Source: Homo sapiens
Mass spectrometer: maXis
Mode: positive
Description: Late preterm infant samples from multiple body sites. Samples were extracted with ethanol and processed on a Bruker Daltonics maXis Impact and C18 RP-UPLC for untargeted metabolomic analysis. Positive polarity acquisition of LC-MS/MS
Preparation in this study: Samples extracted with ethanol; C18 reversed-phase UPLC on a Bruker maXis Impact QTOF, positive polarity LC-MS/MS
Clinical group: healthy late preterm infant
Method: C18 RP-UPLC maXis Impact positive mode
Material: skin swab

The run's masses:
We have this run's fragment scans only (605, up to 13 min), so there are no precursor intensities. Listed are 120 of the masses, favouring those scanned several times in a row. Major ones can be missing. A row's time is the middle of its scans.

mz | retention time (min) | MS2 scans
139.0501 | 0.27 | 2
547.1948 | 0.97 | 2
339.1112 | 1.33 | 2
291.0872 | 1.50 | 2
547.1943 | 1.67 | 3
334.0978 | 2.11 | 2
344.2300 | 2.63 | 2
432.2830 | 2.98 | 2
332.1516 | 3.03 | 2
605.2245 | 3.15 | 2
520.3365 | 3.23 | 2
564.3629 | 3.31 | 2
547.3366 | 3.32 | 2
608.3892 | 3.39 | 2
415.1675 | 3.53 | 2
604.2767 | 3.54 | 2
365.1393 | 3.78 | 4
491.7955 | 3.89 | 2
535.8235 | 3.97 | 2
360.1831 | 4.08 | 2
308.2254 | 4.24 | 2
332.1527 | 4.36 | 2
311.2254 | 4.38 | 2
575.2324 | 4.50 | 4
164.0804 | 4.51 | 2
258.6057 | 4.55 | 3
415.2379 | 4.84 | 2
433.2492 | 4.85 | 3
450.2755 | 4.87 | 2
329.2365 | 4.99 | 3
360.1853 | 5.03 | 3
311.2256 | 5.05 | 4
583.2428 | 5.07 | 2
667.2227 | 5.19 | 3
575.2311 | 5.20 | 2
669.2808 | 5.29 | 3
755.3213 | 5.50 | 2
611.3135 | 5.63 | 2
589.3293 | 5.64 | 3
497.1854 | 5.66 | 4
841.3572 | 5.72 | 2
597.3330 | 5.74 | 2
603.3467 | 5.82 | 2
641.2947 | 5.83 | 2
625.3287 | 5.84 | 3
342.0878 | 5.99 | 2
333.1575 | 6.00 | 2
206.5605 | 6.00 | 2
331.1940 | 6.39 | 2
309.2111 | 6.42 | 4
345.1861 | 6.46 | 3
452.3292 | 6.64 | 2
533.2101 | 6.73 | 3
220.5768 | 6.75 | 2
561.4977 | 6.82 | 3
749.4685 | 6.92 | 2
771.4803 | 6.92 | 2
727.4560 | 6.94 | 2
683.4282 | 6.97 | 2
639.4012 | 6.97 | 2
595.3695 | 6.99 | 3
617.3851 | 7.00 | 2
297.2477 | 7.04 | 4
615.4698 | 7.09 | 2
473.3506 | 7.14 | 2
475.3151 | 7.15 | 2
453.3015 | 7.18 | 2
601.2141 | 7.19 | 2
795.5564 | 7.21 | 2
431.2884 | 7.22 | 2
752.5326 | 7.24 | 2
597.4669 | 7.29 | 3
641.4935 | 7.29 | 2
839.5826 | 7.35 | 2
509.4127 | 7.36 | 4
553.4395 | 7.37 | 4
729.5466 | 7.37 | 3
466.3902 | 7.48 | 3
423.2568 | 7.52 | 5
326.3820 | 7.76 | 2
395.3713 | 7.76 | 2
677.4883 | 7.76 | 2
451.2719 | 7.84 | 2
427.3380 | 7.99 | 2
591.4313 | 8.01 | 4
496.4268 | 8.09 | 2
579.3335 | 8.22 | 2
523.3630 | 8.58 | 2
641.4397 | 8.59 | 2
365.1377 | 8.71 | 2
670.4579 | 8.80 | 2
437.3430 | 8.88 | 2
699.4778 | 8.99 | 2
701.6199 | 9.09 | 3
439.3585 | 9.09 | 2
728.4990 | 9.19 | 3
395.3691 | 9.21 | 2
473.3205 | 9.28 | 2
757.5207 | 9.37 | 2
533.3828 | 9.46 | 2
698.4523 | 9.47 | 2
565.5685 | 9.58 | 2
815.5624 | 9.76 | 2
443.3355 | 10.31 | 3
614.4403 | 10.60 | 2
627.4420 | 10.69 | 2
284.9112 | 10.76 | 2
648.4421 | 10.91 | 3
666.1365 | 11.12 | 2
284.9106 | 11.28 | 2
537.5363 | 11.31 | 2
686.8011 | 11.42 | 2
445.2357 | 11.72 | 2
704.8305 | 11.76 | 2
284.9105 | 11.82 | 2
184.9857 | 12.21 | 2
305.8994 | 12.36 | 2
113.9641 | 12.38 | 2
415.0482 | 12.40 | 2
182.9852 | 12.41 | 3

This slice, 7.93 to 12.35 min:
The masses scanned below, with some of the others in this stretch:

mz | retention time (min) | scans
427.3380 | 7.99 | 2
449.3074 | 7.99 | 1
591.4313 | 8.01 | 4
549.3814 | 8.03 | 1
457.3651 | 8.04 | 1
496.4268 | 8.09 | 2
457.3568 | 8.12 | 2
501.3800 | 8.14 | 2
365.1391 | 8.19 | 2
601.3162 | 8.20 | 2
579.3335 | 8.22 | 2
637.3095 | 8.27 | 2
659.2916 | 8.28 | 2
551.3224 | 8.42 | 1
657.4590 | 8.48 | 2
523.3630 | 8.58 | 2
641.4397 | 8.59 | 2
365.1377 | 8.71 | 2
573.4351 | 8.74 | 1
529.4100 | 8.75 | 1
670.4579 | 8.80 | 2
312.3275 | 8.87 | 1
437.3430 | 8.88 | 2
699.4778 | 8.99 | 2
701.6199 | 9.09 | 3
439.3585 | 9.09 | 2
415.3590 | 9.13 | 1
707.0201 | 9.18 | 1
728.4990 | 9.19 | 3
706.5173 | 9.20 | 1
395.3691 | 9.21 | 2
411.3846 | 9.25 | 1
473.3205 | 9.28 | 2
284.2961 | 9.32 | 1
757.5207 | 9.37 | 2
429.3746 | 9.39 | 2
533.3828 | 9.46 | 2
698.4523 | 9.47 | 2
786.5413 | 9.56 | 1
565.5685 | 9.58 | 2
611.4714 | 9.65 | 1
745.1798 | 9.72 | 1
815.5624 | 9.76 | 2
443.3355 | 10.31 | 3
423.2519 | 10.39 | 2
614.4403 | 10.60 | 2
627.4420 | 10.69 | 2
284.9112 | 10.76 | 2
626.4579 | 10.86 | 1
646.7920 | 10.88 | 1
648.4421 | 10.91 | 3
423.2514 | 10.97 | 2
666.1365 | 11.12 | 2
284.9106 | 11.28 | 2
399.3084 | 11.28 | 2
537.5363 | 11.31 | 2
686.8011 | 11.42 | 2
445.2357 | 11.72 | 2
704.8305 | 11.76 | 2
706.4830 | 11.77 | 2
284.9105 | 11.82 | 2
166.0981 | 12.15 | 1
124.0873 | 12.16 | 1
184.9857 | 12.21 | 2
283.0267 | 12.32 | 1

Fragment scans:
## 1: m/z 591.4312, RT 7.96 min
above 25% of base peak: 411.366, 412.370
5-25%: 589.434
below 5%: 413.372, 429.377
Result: Ion C35H59O7+, likely [M+H]+ of C35H58O7; structure open. This scan alone may not settle the call.
Structure candidates for C35H58O7 [M+H]+, most likely first:
  CCC(CCC(C)C1CCC2C3C(=O)C=C4CC(OC5OC(CO)C(O)C(O)C5O)CCC4(C)C3CCC12C)C(C)C (0.38)
  none of these (0.62)
Fragment ions:
  411.366 C29H47O+ (C6H12O6 lost)

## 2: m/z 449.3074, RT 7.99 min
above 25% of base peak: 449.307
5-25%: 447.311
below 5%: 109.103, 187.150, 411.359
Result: Tentative composition C28H42NaO3+. Another ion of the same compound would help confirm this.

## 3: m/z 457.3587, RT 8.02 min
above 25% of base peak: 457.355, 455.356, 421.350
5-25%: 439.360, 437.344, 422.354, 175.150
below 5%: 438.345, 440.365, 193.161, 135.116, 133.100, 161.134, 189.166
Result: Tentative composition C30H47O3+. The selected precursor is its M+2 isotope peak.

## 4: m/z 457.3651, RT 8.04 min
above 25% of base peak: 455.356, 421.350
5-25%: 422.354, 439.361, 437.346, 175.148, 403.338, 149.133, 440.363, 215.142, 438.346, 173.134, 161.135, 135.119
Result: Tentative composition C30H47O3+. The selected precursor is its M+2 isotope peak.

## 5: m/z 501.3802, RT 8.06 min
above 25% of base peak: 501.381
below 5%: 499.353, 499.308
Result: Tentative composition C26H54NaO7+. Another ion of the same compound would help confirm this.

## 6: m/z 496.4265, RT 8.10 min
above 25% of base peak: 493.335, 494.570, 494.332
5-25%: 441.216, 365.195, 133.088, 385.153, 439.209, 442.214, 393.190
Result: Tentative composition C26H58NO7+. This scan alone may not settle the call. Some main peaks are unassigned, so the spectrum may be mixed.

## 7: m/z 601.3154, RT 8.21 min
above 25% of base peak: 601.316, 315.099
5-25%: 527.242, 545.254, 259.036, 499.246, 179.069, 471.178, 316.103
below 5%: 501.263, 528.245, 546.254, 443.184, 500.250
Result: Ion C28H51NaO10P+, likely [M+Na]+ of C28H51O10P; structure open. This scan alone may not settle the call.
Fragment ions:
  443.184 C19H33NaO8P+ (C9H18O2 lost)
  471.178 C20H33NaO9P+ (C8H18O lost)
  527.242 C24H41NaO9P+ (C4H10O lost)
  545.254 C24H43NaO10P+ (C4H8 lost)
  601.316 C28H51NaO10P+ (precursor)

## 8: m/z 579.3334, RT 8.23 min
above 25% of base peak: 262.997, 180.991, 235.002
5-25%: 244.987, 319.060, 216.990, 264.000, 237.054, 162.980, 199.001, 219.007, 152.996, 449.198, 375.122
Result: Elutes with scan 7, and together they fit one molecule, C28H51O10P, as [M+Na]+ there and [M+H]+ here. So this ion is probably C28H52O10P+.
Structure candidates for C28H51O10P [M+H]+, most likely first:
  CCCCOC(=O)CC(C(=O)OCCCC)P(=O)(OCCCC)C(CC(=O)OCCCC)C(=O)OCCCC (in silico) (0.13)
  none of these (0.87)
Fragment ions:
  152.996 C3H6O5P+
  162.980 C4H4O5P+
  180.991 C4H6O6P+
  216.990 C7H6O6P+
  244.987 C8H6O7P+
  449.198 C20H34O9P+ (C8H18O lost)

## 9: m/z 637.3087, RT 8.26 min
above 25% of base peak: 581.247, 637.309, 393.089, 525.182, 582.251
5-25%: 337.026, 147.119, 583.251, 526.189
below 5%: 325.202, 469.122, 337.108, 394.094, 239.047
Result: Losses from the precursor: C4H8 to 581.247. Tentative formulas, best first: C29H49O15+, score 0.40. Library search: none.

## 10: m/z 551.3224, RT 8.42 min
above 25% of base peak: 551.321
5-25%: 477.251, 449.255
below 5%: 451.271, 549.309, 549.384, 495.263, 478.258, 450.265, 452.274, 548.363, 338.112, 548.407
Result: Losses from the precursor: C4H8 to 495.263. Tentative formulas, best first: C30H47O9+, score 0.20. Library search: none.

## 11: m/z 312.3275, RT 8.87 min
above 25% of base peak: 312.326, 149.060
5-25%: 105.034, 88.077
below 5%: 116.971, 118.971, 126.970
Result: The ion is C20H42NO+. This scan alone may not settle the call.

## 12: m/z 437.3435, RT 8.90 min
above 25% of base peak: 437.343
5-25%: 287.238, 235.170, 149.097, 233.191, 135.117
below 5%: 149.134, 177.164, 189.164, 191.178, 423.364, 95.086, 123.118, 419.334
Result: The ion is C30H45O2+. Class: Prenol lipids. This scan alone may not settle the call.
Structure candidates for C30H44O2 [M+H]+, most likely first:
  CC1CCC2(C)CCC3(C)C(=CC(=O)C4C5(C)C=CC(=O)C(C)(C)C5CCC43C)C2C1C (in silico) (0.05)
  CC1(C)CCC2(C)CCC3(C)C(=CC(=O)C4C5(C)C=CC(=O)C(C)(C)C5CCC43C)C2C1 (in silico) (0.05)
  none of these (0.90)
Fragment ions:
  95.086 C7H11+
  123.118 C9H15+
  135.117 C10H15+
  149.097 C10H13O+
  149.134 C11H17+
  177.164 C13H21+
  189.164 C14H21+
  191.178 C14H23+
  233.191 C16H25O+
  235.170 C15H23O2+
  287.238 C20H31O+ (C10H14O lost)
  419.334 C30H43O+ (H2O lost)
  437.343 C30H45O2+ (precursor)

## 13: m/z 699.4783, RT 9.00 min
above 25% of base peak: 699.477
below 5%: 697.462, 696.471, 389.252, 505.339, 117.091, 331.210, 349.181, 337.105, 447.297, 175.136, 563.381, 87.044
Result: Tentative composition C38H69NO8P+. The selected precursor is its M+1 isotope peak.

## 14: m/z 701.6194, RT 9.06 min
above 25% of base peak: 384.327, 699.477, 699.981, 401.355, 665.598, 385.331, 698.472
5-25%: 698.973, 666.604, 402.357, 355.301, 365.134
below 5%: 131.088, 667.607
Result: Tentative composition C44H81N2O4+.

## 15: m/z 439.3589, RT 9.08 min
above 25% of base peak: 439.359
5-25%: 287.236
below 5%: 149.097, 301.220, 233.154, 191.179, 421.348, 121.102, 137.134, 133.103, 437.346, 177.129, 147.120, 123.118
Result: Ion C30H47O2+, likely [M+H]+ of C30H46O2; structure open. Class: Prenol lipids. This scan alone may not settle the call.
Structure candidates for C30H46O2 [M+H]+, most likely first:
  CC1(CO)CCC2(C)CCC3(C)C(=CC(=O)C4C5(C)CC=CC(C)(C)C5CCC43C)C2C1 (0.06)
  CC1CCC2(C)CCC3(C)C(=CC(=O)C4C5(C)CCC(=O)C(C)(C)C5CCC43C)C2C1C (0.05)
  Olean-12-ene-3,11-dione, CC1(C)CCC2(C)CCC3(C)C(=CC(=O)C4C5(C)CCC(=O)C(C)(C)C5CCC43C)C2C1 (0.05)
  none of these (0.84)
Fragment ions:
  121.102 C9H13+
  123.118 C9H15+
  133.103 C10H13+
  137.134 C10H17+
  149.097 C10H13O+
  177.129 C12H17O+
  191.179 C14H23+
  233.154 C15H21O2+
  287.236 C20H31O+ (C10H16O lost)
  301.220 C20H29O2+ (C10H18 lost)
  421.348 C30H45O+ (H2O lost)
  439.359 C30H47O2+ (precursor)

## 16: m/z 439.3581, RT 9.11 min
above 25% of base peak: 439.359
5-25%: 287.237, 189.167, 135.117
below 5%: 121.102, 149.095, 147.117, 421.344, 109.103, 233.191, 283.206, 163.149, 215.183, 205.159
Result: Ion C30H47O2+, likely [M+H]+ of C30H46O2; structure open. Class: Prenol lipids.
Structure candidates, most likely first:
  CC1(C)C=C2C3CC(=O)C4C5(C)CCC(=O)C(C)(C)C5CCC4(C)C3(C)CCC2(C)CC1 as [M+H]+ (0.07)
  CC1=CCC2(C)CCC3(C)C(=CC(=O)C4C5(C)CCC(O)C(C)(C)C5CCC43C)C2C1C as [M+H]+ (0.06)
  Glycyrrhetol, CC1(CO)CCC2(C)CCC3(C)C(=CC(=O)C4C5(C)CCC(O)C(C)(C)C5CCC43C)C2C1 as [M+H-H2O]+ (0.04)
  CC1(CO)CCC2(C)CCC3(C)C(=CC(=O)C4C5(C)CC=CC(C)(C)C5CCC43C)C2C1 as [M+H]+ (0.04)
  none of these (0.79)
Fragment ions:
  121.102 C9H13+
  135.117 C10H15+
  147.117 C11H15+
  149.095 C10H13O+
  163.149 C12H19+
  205.159 C14H21O+
  233.191 C16H25O+
  283.206 C20H27O+ (C10H20O lost)
  287.237 C20H31O+ (C10H16O lost)
  421.344 C30H45O+ (H2O lost)
  439.359 C30H47O2+ (precursor)

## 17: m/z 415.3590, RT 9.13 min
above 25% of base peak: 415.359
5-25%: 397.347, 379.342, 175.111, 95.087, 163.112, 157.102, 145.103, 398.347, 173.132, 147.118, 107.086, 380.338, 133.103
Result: Ion C28H47O2+, likely [M+H]+ of C28H46O2; structure open. This scan alone may not settle the call.
Structure candidates for C28H46O2 [M+H]+, most likely first:
  CC(C)C(C)CCC(C)C1CCC2C3C(C=O)=C4CC(O)CCC4(C)C3CCC12C (0.16)
  CCC(CCCC1CCC2C3C(=O)C=C4CC(O)CCC4(C)C3CCC12C)C(C)C (0.09)
  CC(CCCC(C)(C)C)C1CCC2C3C(=O)C=C4CC(O)CCC4(C)C3CCC12C (0.07)
  7-Ketocampesterol, CC(C)C(C)CCC(C)C1CCC2C3C(=O)C=C4CC(O)CCC4(C)C3CCC12C (0.06)
  C=C1C(O)CC(=CC=C2CCCC3(C)C2CCC3C(C)CCCC(C)(C)C)CC1O (0.04)
  none of these (0.58)
Fragment ions:
  95.087 C7H11+
  107.086 C8H11+
  133.103 C10H13+
  145.103 C11H13+
  147.118 C11H15+
  157.102 C12H13+
  163.112 C11H15O+
  173.132 C13H17+
  175.111 C12H15O+
  397.347 C28H45O+ (H2O lost)
  415.359 C28H47O2+ (precursor)

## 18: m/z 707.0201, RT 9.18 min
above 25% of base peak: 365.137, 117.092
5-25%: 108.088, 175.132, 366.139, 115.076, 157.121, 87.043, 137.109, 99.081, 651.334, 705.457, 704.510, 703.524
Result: Low-mass fragments fit 137.109 C8H13N2+, 87.043 C4H7O2+. No formula scored well. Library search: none.

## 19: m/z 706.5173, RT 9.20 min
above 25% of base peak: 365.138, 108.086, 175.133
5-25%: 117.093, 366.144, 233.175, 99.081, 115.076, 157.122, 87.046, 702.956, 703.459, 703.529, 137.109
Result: Tentative composition C41H73NO6P+. Another ion of the same compound would help confirm this.

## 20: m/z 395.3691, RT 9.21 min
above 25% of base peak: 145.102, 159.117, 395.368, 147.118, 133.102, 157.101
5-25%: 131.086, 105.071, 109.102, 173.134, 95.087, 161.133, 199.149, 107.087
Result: Tentative composition C29H47+. Class: Steroids and steroid derivatives.
Structure candidates, most likely first:
  Ikshusterol, CCC(CCC(C)C1CCC2C3C(O)C=C4CC(O)CCC4(C)C3CCC12C)C(C)C as [M+H-2H2O]+ (0.19)
  Stigmast-4-ene-3,6-diol, CCC(CCC(C)C1CCC2C3CC(O)C4=CC(O)CCC4(C)C3CCC12C)C(C)C as [M+H-2H2O]+ (0.04)
  CCC(CCC(C)C1CCC2C3C=CC4=CC=CCC4(C)C3CCC12C)C(C)C as [M+H]+ (0.04)
  none of these (0.73)
Fragment ions:
  95.087 C7H11+
  105.071 C8H9+
  107.087 C8H11+
  109.102 C8H13+
  131.086 C10H11+
  133.102 C10H13+
  145.102 C11H13+
  147.118 C11H15+
  157.101 C12H13+
  159.117 C12H15+
  161.133 C12H17+
  173.134 C13H17+
  199.149 C15H19+ (C14H28 lost)
  395.368 C29H47+ (precursor)

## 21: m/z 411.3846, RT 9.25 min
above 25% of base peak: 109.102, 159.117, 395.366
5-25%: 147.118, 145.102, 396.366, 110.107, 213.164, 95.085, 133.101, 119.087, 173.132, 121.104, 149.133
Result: Ion C26H51O3+, likely [M+H]+ of C26H50O3; structure open. This scan alone may not settle the call.
Fragment ions:
  95.085 C7H11+
  109.102 C8H13+
  119.087 C9H11+
  133.101 C10H13+
  145.102 C11H13+
  147.118 C11H15+
  149.133 C11H17+
  159.117 C12H15+
  173.132 C13H17+

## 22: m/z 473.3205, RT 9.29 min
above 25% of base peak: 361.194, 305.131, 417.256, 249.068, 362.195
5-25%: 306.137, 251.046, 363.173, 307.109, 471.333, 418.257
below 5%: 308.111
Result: Ion C29H46O3P+, likely [M+H]+ of C29H45O3P; structure open. Class: Benzene and substituted derivatives.
Structure candidates for C29H45O3P [M+H]+, most likely first:
  CC(C)(C)c1ccc(OP(C)(=O)Oc2ccc(C(C)(C)C)cc2C(C)(C)C)c(C(C)(C)C)c1 (0.25)
  bis(2,4-ditert-butylphenyl) methyl phosphite, COP(Oc1ccc(C(C)(C)C)cc1C(C)(C)C)Oc1ccc(C(C)(C)C)cc1C(C)(C)C (0.14)
  Cc1cc(C(C)(C)C)c(OP(O)Oc2ccc(C(C)(C)C)cc2C(C)(C)C)c(C(C)(C)C)c1 (0.11)
  none of these (0.50)
Fragment ions:
  305.131 C17H22O3P+ (C12H24 lost)
  361.194 C21H30O3P+ (C8H16 lost)
  417.256 C25H38O3P+ (C4H8 lost)

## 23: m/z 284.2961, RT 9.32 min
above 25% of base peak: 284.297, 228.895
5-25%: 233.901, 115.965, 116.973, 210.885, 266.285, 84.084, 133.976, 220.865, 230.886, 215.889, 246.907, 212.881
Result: Likely inorganic or metal-containing ion.

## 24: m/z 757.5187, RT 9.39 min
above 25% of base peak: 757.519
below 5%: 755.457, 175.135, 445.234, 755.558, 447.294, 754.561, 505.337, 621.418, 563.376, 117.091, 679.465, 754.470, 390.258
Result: Tentative composition C42H75N2NaO6P+. Another ion of the same compound would help confirm this.

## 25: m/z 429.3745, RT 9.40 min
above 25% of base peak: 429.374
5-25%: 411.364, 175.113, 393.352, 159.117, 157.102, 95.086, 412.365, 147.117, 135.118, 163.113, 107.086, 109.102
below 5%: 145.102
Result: Tentatively CCC(CCC(C)C1CCC2C3C(=O)C=C4CC(O)CCC4(C)C3CCC12C)C(C)C or a related isomer (C29H48O2, [M+H]+). Class: Steroids and steroid derivatives.
Structure candidates for C29H48O2 [M+H]+, most likely first:
  CCC(CCC(C)C1CCC2C3C(=O)C=C4CC(O)CCC4(C)C3CCC12C)C(C)C (0.24)
  6alpha-hydroxystigmast-4-en-3-one, CCC(CCC(C)C1CCC2C3CC(O)C4=CC(=O)CCC4(C)C3CCC12C)C(C)C (0.10)
  CCC(CCC(C)C1CCC2C3C(C=O)=C4CC(O)CCC4(C)C3CCC12C)C(C)C (0.05)
  none of these (0.61)
Fragment ions:
  95.086 C7H11+
  107.086 C8H11+
  109.102 C8H13+
  135.118 C10H15+
  145.102 C11H13+
  147.117 C11H15+
  157.102 C12H13+
  159.117 C12H15+
  163.113 C11H15O+
  175.113 C12H15O+
  393.352 C29H45+ (2 H2O lost)
  411.364 C29H47O+ (H2O lost)
  429.374 C29H49O2+ (precursor)

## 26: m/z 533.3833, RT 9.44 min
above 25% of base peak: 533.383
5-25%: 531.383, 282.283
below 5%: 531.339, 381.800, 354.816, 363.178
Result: Tentative composition C30H54NaO6+. Another ion of the same compound would help confirm this.

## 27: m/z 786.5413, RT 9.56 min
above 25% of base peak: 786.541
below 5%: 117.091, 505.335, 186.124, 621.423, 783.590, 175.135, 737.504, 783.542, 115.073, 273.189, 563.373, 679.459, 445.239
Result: Likely the lipid PC O-36:6 (C44H78NO7P, [M+Na]+). Another ion of the same compound would help confirm this.
Fragment ions:
  117.091 C6H13O2+
  175.135 C9H19O3+
  186.124 C11H17NNa+
  273.189 C18H25O2+
  445.239 C22H38O7P+
  786.541 C44H78NNaO7P+ (precursor)

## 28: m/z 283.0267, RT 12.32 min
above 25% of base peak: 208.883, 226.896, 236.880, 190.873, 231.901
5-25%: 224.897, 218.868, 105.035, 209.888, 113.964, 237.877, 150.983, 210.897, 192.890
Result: Likely inorganic or metal-containing ion.

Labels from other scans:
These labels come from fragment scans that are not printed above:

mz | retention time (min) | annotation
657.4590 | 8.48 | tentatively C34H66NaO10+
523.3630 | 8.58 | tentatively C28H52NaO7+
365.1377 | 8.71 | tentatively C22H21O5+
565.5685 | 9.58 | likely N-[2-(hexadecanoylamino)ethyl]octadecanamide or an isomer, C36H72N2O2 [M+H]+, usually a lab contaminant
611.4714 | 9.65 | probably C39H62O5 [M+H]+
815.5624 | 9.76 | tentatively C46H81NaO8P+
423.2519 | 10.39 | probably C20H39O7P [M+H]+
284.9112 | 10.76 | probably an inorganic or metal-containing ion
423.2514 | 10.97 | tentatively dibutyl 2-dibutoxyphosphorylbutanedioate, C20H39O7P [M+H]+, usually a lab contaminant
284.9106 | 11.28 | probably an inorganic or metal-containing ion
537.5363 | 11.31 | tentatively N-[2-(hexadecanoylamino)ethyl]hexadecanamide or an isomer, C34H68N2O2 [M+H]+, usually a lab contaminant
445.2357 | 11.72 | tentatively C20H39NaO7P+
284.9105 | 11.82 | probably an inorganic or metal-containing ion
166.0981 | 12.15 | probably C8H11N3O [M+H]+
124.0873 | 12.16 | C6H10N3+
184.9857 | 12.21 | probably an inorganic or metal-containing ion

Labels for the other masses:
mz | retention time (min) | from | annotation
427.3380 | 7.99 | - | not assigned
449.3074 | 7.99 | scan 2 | tentatively C28H42NaO3+
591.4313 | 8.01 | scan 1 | probably C35H58O7 [M+H]+
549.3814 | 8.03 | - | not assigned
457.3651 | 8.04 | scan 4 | perhaps an isotope peak of C30H47O3+
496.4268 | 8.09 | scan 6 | tentatively C26H58NO7+ (the spectrum may be mixed)
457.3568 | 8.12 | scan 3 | perhaps an isotope peak of C30H47O3+
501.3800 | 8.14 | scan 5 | tentatively C26H54NaO7+
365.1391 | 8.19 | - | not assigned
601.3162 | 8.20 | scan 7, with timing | probably [M+Na]+ of the molecule that gives 579.3335 (C28H51O10P)
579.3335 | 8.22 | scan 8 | probably C28H51O10P [M+H]+
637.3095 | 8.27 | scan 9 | not assigned
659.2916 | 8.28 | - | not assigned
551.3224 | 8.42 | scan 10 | not assigned
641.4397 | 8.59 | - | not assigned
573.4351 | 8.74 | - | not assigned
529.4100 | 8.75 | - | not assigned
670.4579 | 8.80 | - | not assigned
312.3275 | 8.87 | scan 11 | probably C20H42NO+
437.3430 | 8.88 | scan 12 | probably C30H45O2+
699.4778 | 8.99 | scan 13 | perhaps an isotope peak of C38H69NO8P+
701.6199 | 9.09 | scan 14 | tentatively C44H81N2O4+
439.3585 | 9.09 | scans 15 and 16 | probably C30H46O2 [M+H]+
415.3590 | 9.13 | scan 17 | probably C28H46O2 [M+H]+
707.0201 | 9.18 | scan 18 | not assigned
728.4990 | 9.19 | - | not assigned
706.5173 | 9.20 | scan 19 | tentatively C41H73NO6P+
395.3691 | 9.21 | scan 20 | tentatively C29H47+
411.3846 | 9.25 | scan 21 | probably C26H50O3 [M+H]+
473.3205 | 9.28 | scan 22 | probably C29H45O3P [M+H]+
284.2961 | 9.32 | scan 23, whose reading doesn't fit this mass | not assigned
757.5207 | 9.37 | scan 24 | tentatively C42H75N2NaO6P+
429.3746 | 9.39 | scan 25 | tentatively CCC(CCC(C)C1CCC2C3C(=O)C=C4CC(O)CCC4(C)C3CCC12C)C(C)C or an isomer, C29H48O2 [M+H]+
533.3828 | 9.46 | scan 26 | tentatively C30H54NaO6+
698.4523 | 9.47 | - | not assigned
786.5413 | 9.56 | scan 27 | likely PC O-36:6, C44H78NO7P [M+Na]+
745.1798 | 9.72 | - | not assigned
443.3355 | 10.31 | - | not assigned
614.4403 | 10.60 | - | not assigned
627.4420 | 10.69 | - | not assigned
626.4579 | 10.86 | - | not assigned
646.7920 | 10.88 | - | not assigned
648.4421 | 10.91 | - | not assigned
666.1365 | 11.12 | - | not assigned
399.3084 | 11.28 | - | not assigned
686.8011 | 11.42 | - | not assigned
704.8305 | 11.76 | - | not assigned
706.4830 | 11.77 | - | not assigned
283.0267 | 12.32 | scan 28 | probably an inorganic or metal-containing ion

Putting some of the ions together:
- At 8.22 min, 2 masses probably come from one molecule, C28H51O10P: 579.3335 [M+H]+ and 601.3162 [M+Na]+.